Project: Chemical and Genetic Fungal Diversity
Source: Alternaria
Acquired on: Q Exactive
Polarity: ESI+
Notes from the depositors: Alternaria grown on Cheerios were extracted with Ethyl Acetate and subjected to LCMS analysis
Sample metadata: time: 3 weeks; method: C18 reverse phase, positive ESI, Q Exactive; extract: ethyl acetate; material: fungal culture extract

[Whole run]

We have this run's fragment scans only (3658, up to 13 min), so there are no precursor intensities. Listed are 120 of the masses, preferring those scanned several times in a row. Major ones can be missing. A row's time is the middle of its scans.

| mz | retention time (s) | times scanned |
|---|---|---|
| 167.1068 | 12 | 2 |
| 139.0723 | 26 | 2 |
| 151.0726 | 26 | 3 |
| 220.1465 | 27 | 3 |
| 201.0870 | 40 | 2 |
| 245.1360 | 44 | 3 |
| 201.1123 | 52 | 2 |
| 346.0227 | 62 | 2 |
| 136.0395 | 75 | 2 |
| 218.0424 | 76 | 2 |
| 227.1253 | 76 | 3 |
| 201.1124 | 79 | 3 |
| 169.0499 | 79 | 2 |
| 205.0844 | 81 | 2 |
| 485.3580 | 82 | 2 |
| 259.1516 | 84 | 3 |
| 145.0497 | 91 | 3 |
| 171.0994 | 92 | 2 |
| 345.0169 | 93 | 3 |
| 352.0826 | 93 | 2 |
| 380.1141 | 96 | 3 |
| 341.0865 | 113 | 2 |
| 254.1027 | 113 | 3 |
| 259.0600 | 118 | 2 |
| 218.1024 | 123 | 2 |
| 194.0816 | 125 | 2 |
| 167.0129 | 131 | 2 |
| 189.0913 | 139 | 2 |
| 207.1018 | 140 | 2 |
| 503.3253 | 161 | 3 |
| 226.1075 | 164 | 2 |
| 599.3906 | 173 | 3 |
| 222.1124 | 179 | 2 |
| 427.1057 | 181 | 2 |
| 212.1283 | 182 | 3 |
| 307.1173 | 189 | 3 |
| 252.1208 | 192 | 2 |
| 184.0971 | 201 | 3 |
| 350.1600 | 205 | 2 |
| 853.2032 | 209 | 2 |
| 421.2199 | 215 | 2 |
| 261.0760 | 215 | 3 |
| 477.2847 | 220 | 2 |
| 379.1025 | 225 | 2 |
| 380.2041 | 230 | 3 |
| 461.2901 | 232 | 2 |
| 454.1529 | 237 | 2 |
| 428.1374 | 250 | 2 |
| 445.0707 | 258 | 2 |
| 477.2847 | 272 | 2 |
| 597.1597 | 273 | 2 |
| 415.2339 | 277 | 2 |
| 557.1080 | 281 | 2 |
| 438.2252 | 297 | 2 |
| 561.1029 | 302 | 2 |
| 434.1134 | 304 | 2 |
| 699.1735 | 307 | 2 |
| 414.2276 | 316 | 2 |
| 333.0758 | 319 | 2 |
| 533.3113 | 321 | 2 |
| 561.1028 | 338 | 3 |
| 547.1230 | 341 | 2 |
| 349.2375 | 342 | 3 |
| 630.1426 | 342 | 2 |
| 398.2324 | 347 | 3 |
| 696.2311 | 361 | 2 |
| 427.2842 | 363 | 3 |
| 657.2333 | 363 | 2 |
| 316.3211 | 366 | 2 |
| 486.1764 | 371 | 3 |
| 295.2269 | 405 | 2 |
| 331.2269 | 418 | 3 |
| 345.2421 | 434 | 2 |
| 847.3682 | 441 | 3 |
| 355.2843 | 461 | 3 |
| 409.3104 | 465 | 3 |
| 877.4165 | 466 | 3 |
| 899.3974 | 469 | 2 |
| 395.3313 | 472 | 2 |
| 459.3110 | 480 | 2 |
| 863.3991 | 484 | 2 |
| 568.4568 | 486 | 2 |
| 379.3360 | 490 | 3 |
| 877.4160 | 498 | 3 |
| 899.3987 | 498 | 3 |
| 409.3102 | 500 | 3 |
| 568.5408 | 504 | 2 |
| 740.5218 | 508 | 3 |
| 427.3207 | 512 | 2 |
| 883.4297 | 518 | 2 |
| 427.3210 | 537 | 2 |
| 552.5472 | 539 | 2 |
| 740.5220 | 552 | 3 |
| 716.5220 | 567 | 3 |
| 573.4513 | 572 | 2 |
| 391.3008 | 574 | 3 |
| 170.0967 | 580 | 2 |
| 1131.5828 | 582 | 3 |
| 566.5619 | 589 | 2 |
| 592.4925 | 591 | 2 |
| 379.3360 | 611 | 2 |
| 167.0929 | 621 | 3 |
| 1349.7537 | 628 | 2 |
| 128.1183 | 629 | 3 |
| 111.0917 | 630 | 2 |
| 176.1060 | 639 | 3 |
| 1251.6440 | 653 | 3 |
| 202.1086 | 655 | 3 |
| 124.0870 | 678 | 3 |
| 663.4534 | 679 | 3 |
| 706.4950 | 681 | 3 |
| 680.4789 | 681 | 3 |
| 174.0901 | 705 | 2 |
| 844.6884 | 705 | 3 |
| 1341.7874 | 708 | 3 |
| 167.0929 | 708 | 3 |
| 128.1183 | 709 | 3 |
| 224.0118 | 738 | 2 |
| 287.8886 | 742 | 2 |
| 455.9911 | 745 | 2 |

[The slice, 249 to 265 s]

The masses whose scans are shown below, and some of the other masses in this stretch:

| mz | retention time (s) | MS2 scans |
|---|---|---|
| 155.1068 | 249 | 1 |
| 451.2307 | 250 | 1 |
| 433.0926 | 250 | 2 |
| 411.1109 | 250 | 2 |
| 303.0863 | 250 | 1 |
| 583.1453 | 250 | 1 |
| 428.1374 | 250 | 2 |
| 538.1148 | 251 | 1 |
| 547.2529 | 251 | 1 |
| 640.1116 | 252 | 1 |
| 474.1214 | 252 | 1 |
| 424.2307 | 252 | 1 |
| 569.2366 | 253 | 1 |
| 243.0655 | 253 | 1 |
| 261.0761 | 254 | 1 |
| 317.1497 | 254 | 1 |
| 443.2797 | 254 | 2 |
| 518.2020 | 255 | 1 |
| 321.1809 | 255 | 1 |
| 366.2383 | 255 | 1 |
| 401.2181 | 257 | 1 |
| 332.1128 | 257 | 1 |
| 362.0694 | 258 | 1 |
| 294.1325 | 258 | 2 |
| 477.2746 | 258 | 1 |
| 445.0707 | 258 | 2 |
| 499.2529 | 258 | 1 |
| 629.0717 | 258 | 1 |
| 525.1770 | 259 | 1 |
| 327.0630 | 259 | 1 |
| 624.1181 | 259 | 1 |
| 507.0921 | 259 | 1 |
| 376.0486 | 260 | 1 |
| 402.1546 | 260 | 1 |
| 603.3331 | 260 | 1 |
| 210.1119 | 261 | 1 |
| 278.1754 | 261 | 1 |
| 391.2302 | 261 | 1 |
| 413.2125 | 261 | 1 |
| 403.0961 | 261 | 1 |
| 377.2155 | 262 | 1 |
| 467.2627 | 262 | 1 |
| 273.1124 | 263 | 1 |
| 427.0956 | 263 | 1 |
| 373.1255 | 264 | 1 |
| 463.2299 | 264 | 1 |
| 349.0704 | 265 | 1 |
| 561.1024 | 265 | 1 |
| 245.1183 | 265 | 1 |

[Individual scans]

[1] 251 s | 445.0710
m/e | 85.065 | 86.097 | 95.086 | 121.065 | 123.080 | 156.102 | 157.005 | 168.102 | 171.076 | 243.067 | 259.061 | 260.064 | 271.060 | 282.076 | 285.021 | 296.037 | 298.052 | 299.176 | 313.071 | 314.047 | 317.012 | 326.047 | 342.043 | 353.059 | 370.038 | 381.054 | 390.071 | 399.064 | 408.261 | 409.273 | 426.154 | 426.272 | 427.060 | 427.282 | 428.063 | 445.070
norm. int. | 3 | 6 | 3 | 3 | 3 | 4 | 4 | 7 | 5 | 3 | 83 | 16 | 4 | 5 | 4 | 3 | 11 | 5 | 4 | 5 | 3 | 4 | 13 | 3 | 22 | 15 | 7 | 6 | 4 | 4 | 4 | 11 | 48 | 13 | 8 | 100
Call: Ion formula probably C20H17N2O8S+. A better scan would help confirm this. Estimated probability 0.77.
Annotated peaks:
123.080 C8H11O+
259.061 C14H11O5+
282.076 C16H12NO4+
285.021 C15H9O4S+
313.071 C17H13O6+
314.047 C16H12NO4S+
342.043 C17H12NO5S+
353.059 C18H13N2O4S+ (loss of C2H4O4)
370.038 C18H12NO6S+ (loss of C2H5NO2)
381.054 C19H13N2O5S+ (loss of CH2O2 + H2O)
399.064 C19H15N2O6S+ (loss of CH2O2)
427.060 C20H15N2O7S+ (loss of H2O)
445.070 C20H17N2O8S+ precursor

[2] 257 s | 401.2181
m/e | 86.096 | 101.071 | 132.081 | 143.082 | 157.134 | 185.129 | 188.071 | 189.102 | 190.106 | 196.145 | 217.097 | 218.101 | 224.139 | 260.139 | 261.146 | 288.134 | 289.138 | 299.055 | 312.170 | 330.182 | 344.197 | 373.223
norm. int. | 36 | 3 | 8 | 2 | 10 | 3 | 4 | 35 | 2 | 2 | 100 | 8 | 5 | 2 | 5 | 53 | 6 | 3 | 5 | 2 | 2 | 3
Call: Tentatively CC(C)CC1NC(=O)C(C)NC(=O)CNC(=O)C(=Cc2ccccc2)N(C)C1=O or a related isomer (C21H28N4O4, [M+H]+). Estimated probability 0.51. Likely class: Carboxylic acids and derivatives.
Annotated peaks:
86.096 C5H12N+
132.081 C9H10N+
157.134 C8H17N2O+
189.102 C11H13N2O+
217.097 C12H13N2O2+
224.139 C11H18N3O2+
288.134 C15H18N3O3+
312.170 C18H22N3O2+ (loss of C3H7NO2)
Ranked candidates for C21H28N4O4 [M+H]+:
CC(C)CC1NC(=O)C(C)NC(=O)CNC(=O)C(=Cc2ccccc2)N(C)C1=O 0.22
CCC(C)C1NC(=O)C(C)NC(=O)CNC(=O)C(=Cc2ccccc2)N(C)C1=O (in silico) 0.03
not listed 0.75

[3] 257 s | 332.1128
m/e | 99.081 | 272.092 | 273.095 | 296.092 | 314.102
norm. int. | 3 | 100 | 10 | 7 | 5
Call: Ion formula probably C17H18NO6+. Estimated probability 0.81.
Annotated peaks:
272.092 C15H14NO4+ (loss of C2H4O2)
296.092 C17H14NO4+ (loss of 2 H2O)
314.102 C17H16NO5+ (loss of H2O)

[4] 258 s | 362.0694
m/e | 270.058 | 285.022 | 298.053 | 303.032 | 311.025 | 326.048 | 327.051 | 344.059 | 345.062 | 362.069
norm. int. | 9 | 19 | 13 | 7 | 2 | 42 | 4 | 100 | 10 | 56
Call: C17H16NO6S+; most likely C17H15NO6S as [M+H]+. No structure assigned. Estimated probability 0.86.
Annotated peaks:
270.058 C15H12NO2S+ (loss of C2H4O4)
285.022 C15H9O4S+ (loss of C2H7NO2)
298.053 C16H12NO3S+ (loss of CH2O2 + H2O)
303.032 C15H11O5S+ (loss of C2H5NO)
326.048 C17H12NO4S+ (loss of 2 H2O)
344.059 C17H14NO5S+ (loss of H2O)
362.069 C17H16NO6S+ precursor

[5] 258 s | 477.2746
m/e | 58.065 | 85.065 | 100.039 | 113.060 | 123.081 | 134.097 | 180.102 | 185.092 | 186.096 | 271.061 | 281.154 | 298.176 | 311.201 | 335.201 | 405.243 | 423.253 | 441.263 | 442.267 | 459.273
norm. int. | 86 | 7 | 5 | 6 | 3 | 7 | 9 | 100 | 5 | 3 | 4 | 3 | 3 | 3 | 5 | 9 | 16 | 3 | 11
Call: Small ions: 134.097 C9H12N+, 113.060 C6H9O2+, 85.065 C5H9O+, 58.065 C3H8N+. Formula candidates: C29H37N2O4+ 0.31.

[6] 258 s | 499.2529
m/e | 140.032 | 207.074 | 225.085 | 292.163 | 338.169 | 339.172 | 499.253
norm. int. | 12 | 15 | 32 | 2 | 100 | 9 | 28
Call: Ion formula probably C24H36N4NaO6+. Estimated probability 0.54.
Annotated peaks:
140.032 C4H7NNaO3+
207.074 C8H12N2NaO3+
225.085 C8H14N2NaO4+
338.169 C14H25N3NaO5+
499.253 C24H36N4NaO6+ precursor

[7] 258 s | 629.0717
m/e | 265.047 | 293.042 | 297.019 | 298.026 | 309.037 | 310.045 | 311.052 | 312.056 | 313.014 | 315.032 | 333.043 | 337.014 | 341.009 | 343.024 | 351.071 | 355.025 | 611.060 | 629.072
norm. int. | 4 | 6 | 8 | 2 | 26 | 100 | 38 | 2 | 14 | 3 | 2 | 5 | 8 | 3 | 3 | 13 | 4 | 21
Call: Ion formula probably C30H22NaO12S+. Estimated probability 0.56.

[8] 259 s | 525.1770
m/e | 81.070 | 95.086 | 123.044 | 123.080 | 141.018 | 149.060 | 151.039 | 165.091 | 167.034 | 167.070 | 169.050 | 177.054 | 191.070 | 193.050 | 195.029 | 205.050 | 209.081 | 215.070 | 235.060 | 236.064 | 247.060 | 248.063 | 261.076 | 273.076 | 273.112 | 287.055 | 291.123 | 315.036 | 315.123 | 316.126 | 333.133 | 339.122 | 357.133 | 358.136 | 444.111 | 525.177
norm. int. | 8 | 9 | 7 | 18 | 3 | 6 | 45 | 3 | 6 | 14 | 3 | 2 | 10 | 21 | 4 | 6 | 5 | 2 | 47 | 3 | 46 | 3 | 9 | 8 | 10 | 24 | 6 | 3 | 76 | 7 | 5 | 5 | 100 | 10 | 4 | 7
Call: C28H29O10+; most likely C28H28O10 as [M+H]+. No structure assigned. Estimated probability 0.84.
Annotated peaks:
81.070 C6H9+
95.086 C7H11+
123.044 C7H7O2+
123.080 C8H11O+
149.060 C9H9O2+
151.039 C8H7O3+
167.034 C8H7O4+
167.070 C9H11O3+
191.070 C11H11O3+
193.050 C10H9O4+
205.050 C11H9O4+
209.081 C11H13O4+
235.060 C12H11O5+
247.060 C13H11O5+
261.076 C14H13O5+
273.076 C15H13O5+
273.112 C16H17O4+
287.055 C15H11O6+
291.123 C16H19O5+
315.123 C18H19O5+
333.133 C18H21O6+
339.122 C20H19O5+
357.133 C20H21O6+
525.177 C28H29O10+ precursor

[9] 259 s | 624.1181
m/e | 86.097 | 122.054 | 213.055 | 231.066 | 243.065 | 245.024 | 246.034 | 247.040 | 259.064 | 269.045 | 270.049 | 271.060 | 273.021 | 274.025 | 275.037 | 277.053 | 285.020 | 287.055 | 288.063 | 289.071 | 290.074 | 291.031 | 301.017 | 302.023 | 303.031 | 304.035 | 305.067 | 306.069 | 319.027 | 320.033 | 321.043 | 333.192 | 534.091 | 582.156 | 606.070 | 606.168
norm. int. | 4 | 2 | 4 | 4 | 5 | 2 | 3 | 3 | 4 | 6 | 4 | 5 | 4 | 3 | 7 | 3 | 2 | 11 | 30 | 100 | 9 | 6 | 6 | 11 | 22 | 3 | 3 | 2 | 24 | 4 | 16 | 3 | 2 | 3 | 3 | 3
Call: Ion formula probably C30H26NO12S+. Estimated probability 0.77.
Annotated peaks:
213.055 C13H9O3+
231.066 C13H11O4+
243.065 C14H11O4+
259.064 C11H15O5S+
269.045 C15H9O5+
271.060 C15H11O5+
273.021 C14H9O4S+
287.055 C15H11O6+
288.063 C15H12O6+•
289.071 C15H13O6+
301.017 C15H9O5S+
319.027 C15H11O6S+
321.043 C15H13O6S+

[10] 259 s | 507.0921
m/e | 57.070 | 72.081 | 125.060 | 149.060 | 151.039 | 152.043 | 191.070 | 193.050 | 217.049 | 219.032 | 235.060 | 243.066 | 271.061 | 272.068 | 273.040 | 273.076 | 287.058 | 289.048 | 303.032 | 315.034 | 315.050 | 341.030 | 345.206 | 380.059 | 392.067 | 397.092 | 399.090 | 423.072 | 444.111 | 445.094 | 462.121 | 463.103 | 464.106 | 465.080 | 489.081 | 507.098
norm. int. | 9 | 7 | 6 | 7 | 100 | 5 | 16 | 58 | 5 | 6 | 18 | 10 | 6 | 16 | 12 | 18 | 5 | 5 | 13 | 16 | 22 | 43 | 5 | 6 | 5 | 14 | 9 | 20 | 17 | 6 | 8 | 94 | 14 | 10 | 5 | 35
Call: Ion formula C26H19O11+; adduct and structure open. Estimated probability 0.98.
Annotated peaks:
125.060 C7H9O2+
149.060 C9H9O2+
151.039 C8H7O3+
191.070 C11H11O3+
193.050 C10H9O4+
217.049 C12H9O4+
235.060 C12H11O5+
243.066 C14H11O4+
271.061 C15H11O5+
272.068 C15H12O5+•
273.040 C14H9O6+
273.076 C15H13O5+
315.034 C12H11O10+
315.050 C16H11O7+
341.030 C17H9O8+
423.072 C22H15O9+ (loss of C4H4O2)
445.094 C25H17O8+ (loss of CH2O3)
463.103 C25H19O9+ (loss of CO2)
465.080 C24H17O10+ (loss of C2H2O)
489.081 C26H17O10+ (loss of H2O)
507.098 C26H19O11+ precursor

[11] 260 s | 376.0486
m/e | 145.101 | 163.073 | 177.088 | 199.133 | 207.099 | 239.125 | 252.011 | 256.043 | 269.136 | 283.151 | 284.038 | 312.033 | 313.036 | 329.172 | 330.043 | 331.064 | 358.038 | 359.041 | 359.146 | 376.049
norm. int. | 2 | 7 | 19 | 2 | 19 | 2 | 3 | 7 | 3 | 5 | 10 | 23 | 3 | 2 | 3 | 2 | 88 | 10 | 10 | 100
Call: C17H14NO7S+; most likely C17H13NO7S as [M+H]+. No structure assigned. Estimated probability 0.81.
Annotated peaks:
256.043 C14H10NO2S+
284.038 C15H10NO3S+ (loss of C2H4O4)
312.033 C16H10NO4S+ (loss of CH2O2 + H2O)
358.038 C17H12NO6S+ (loss of H2O)
376.049 C17H14NO7S+ precursor

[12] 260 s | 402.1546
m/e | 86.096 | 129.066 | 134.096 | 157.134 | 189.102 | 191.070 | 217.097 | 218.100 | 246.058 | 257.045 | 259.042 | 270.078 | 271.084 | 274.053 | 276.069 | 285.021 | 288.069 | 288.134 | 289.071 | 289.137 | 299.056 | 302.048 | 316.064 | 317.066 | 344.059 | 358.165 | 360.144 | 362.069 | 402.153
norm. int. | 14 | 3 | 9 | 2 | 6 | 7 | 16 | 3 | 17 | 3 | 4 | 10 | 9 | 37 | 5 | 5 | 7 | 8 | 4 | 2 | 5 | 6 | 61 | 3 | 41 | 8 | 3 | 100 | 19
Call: Ion formula probably C21H24NO7+. A better scan would help confirm this. Much of the strong signal is not assigned to this ion.

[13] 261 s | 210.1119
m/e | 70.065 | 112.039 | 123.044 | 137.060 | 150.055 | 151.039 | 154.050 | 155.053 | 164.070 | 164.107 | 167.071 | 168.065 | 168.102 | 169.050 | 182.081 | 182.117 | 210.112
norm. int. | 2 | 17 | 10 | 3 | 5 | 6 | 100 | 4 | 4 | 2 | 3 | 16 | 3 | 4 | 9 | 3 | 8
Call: C11H16NO3+; most likely C11H15NO3 as [M+H]+. No structure assigned. Estimated probability 0.85.
Annotated peaks:
112.039 C5H6NO2+ (loss of C6H10O)
123.044 C7H7O2+ (loss of C4H9NO)
150.055 C8H8NO2+ (loss of C3H8O)
151.039 C8H7O3+ (loss of C3H9N)
154.050 C7H8NO3+ (loss of C4H8)
168.065 C8H10NO3+ (loss of C3H6)
182.081 C9H12NO3+ (loss of C2H4)
210.112 C11H16NO3+ precursor

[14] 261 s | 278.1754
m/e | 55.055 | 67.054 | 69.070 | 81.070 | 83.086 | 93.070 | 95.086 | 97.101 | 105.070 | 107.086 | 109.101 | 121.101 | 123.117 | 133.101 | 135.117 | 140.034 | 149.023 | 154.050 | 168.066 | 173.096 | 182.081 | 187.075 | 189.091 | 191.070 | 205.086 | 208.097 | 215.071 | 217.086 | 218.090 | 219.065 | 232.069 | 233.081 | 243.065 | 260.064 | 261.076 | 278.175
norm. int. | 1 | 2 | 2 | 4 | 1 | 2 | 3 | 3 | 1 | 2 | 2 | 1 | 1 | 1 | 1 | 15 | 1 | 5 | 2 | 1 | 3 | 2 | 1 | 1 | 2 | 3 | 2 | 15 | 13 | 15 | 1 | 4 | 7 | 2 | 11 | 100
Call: C16H24NO3+; most likely C16H23NO3 as [M+H]+. No structure assigned.

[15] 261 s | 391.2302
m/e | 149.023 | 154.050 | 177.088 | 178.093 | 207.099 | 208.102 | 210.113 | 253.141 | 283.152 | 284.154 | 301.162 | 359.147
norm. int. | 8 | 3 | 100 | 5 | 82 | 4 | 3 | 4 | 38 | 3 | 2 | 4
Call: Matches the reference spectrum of Hexa(methoxymethyl)melamine. Formula C15H30N6O6, ion [M+H]+, structure COCN(COC)c1nc(N(COC)COC)nc(N(COC)COC)n1.
Annotated peaks:
177.088 C7H9N6+
207.099 C8H11N6O+
301.162 C11H21N6O4+ (loss of C4H10O2)

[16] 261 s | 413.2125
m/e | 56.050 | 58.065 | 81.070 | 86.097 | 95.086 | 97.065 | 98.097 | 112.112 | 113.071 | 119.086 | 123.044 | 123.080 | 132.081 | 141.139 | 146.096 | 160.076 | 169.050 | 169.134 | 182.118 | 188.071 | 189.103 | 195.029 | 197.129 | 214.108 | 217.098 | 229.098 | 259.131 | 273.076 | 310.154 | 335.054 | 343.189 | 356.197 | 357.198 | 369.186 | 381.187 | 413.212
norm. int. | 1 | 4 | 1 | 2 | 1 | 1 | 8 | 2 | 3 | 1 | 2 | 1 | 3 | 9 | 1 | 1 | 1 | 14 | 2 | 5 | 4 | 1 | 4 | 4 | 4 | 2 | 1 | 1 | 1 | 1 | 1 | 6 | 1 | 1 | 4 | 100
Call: Appears at about the same time as scan 15, and the two masses fit one molecule, C15H30N6O6, as [M+H]+ there and [M+Na]+ here. [M+Na]+ of C15H30N6O6, probably Hexa(methoxymethyl)melamine, COCN(COC)c1nc(N(COC)COC)nc(N(COC)COC)n1. Estimated probability 0.87. Likely class: Organonitrogen compounds. Another ion of the same compound would help confirm this.
Annotated peaks:
56.050 C3H6N+
58.065 C3H8N+
81.070 C6H9+
86.097 C5H12N+
95.086 C7H11+
97.065 C6H9O+
98.097 C6H12N+
112.112 C7H14N+
113.071 C5H9N2O+
119.086 C9H11+
123.044 C7H7O2+
123.080 C8H11O+
132.081 C9H10N+
141.139 C8H17N2+
146.096 C10H12N+
160.076 C10H10NO+
169.050 C8H9O4+
169.134 C9H17N2O+
182.118 C10H16NO2+
188.071 C11H10NO2+
189.103 C11H13N2O+
197.129 C10H17N2O2+
214.108 C10H16NO4+
217.098 C12H13N2O2+
229.098 C13H13N2O2+
369.186 C13H26N6NaO5+ (loss of C2H4O)
381.187 C14H26N6NaO5+ (loss of CH4O)
413.212 C15H30N6NaO6+ precursor

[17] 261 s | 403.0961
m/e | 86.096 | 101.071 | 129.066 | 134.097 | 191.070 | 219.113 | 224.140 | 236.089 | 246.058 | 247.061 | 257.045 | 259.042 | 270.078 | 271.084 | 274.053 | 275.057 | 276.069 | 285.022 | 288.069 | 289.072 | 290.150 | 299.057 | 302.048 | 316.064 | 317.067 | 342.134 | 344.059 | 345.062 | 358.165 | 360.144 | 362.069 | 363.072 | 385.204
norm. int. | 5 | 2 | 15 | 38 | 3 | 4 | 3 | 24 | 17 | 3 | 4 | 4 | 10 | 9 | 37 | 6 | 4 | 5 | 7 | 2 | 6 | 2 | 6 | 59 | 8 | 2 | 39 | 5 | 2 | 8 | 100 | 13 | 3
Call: Probably not a sample metabolite as such: iron adduct ion, FeC18H23N2O5+. Estimated probability 0.60.

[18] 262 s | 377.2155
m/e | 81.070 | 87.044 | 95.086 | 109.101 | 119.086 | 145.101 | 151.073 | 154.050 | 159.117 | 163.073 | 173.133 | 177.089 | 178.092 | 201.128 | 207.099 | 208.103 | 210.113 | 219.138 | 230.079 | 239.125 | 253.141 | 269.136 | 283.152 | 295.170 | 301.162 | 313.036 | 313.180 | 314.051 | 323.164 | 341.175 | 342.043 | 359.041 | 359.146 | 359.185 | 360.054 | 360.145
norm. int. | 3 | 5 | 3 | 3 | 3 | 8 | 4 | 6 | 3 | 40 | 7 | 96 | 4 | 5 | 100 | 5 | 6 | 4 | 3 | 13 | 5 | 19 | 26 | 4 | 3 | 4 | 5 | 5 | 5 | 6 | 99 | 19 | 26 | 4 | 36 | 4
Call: [M+H]+ of C14H28N6O6, probably COCN(CO)c1nc(N(COC)COC)nc(N(COC)COC)n1. Estimated probability 0.87. Likely class: Organonitrogen compounds.
Annotated peaks:
87.044 C4H7O2+
154.050 C7H8NO3+
163.073 C6H7N6+
177.089 C7H9N6+
207.099 C8H11N6O+
210.113 C11H16NO3+
283.152 C11H19N6O3+
Ranked candidates for C14H28N6O6 [M+H]+:
COCN(CO)c1nc(N(COC)COC)nc(N(COC)COC)n1 0.87
not listed 0.13

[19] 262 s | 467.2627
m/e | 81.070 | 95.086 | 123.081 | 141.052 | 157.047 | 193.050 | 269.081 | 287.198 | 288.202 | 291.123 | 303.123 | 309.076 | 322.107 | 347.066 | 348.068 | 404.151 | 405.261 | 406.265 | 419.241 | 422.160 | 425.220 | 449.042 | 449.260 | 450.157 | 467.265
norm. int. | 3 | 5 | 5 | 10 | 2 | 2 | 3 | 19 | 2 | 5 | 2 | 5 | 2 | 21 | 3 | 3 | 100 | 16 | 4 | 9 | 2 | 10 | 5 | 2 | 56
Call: Precursor loses C6H12O6 to 287.198. Small ions: 123.081 C8H11O+.

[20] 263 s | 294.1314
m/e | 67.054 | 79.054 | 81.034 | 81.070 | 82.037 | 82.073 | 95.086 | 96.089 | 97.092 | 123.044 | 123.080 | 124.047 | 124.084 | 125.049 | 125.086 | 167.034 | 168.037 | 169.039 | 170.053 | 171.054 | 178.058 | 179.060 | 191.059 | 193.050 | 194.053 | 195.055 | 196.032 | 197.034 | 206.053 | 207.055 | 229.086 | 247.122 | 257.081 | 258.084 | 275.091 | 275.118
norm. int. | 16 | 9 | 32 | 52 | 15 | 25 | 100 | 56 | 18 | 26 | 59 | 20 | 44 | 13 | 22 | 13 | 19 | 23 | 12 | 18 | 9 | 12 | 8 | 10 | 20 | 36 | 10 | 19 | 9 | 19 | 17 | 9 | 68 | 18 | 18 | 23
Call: Ion formula probably C13H21NNaO5+. Another ion of the same compound would help confirm this. Much of the strong signal is not assigned to this ion.

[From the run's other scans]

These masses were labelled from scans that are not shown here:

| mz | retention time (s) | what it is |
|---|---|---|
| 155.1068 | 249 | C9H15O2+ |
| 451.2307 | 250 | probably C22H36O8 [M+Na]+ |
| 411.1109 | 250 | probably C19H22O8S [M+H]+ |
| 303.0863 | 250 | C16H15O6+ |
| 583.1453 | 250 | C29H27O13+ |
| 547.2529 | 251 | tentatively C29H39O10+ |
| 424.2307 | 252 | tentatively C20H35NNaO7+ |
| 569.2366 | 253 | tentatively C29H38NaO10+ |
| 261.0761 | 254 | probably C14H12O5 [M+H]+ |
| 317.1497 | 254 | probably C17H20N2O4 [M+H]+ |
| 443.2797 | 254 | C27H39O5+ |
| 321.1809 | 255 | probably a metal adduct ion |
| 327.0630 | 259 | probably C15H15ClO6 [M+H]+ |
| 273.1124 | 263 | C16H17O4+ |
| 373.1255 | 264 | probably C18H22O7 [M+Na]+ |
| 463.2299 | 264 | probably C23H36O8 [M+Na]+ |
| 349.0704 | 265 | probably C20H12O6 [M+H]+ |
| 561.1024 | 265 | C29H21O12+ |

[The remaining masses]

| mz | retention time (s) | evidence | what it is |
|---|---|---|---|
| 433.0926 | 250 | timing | probably [M+Na]+ of the molecule that gives 411.1109 (C19H22O8S) |
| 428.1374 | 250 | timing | probably [M+NH4]+ of the molecule that gives 411.1109 (C19H22O8S) |
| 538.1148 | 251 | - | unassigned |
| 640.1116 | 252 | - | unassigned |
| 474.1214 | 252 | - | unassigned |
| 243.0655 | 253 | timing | probably [M+H-H2O]+ of the molecule that gives 261.0761 (C14H12O5) |
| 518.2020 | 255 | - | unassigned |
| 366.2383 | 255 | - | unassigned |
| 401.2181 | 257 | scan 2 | tentatively CC(C)CC1NC(=O)C(C)NC(=O)CNC(=O)C(=Cc2ccccc2)N(C)C1=O or an isomer, C21H28N4O4 [M+H]+ |
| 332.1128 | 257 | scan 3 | tentatively C17H18NO6+ |
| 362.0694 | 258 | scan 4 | probably C17H15NO6S [M+H]+ |
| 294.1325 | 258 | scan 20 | tentatively C13H21NNaO5+ (the spectrum may be mixed) |
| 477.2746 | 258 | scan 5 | unassigned |
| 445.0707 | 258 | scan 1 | tentatively C20H17N2O8S+ |
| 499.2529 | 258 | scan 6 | tentatively C24H36N4NaO6+ |
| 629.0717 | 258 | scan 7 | tentatively C30H22NaO12S+ |
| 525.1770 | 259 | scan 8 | probably C28H28O10 [M+H]+ |
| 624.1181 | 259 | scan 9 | tentatively C30H26NO12S+ |
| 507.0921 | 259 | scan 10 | C26H19O11+ |
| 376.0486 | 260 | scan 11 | probably C17H13NO7S [M+H]+ |
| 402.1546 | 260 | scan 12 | tentatively C21H24NO7+ (the spectrum may be mixed) |
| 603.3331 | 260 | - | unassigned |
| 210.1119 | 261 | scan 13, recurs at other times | probably C11H15NO3 [M+H]+ (perhaps background, or a peak's tail) |
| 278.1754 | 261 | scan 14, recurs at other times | probably C16H23NO3 [M+H]+ (perhaps background, or a peak's tail) |
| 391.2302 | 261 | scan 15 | putatively Hexa(methoxymethyl)melamine, C15H30N6O6 [M+H]+, usually a lab contaminant |
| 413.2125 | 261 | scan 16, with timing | probably [M+Na]+ of the molecule that gives 391.2302 (putatively Hexa(methoxymethyl)melamine), usually a lab contaminant |
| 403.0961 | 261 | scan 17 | probably an iron adduct ion |
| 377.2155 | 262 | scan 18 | likely COCN(CO)c1nc(N(COC)COC)nc(N(COC)COC)n1, C14H28N6O6 [M+H]+, usually a lab contaminant |
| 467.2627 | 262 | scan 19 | unassigned |
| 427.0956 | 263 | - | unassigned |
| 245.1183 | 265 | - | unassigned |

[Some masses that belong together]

- At 250 s, 3 masses probably come from one molecule, C19H22O8S: 411.1109 [M+H]+, 433.0926 [M+Na]+ and 428.1374 [M+NH4]+.
- At 254 s, 2 masses probably come from one molecule, C14H12O5: 261.0761 [M+H]+ and 243.0655 [M+H-H2O]+.
- At 261 s, 2 masses probably come from one molecule, putatively Hexa(methoxymethyl)melamine (C15H30N6O6), usually a lab contaminant: 391.2302 [M+H]+ and 413.2125 [M+Na]+.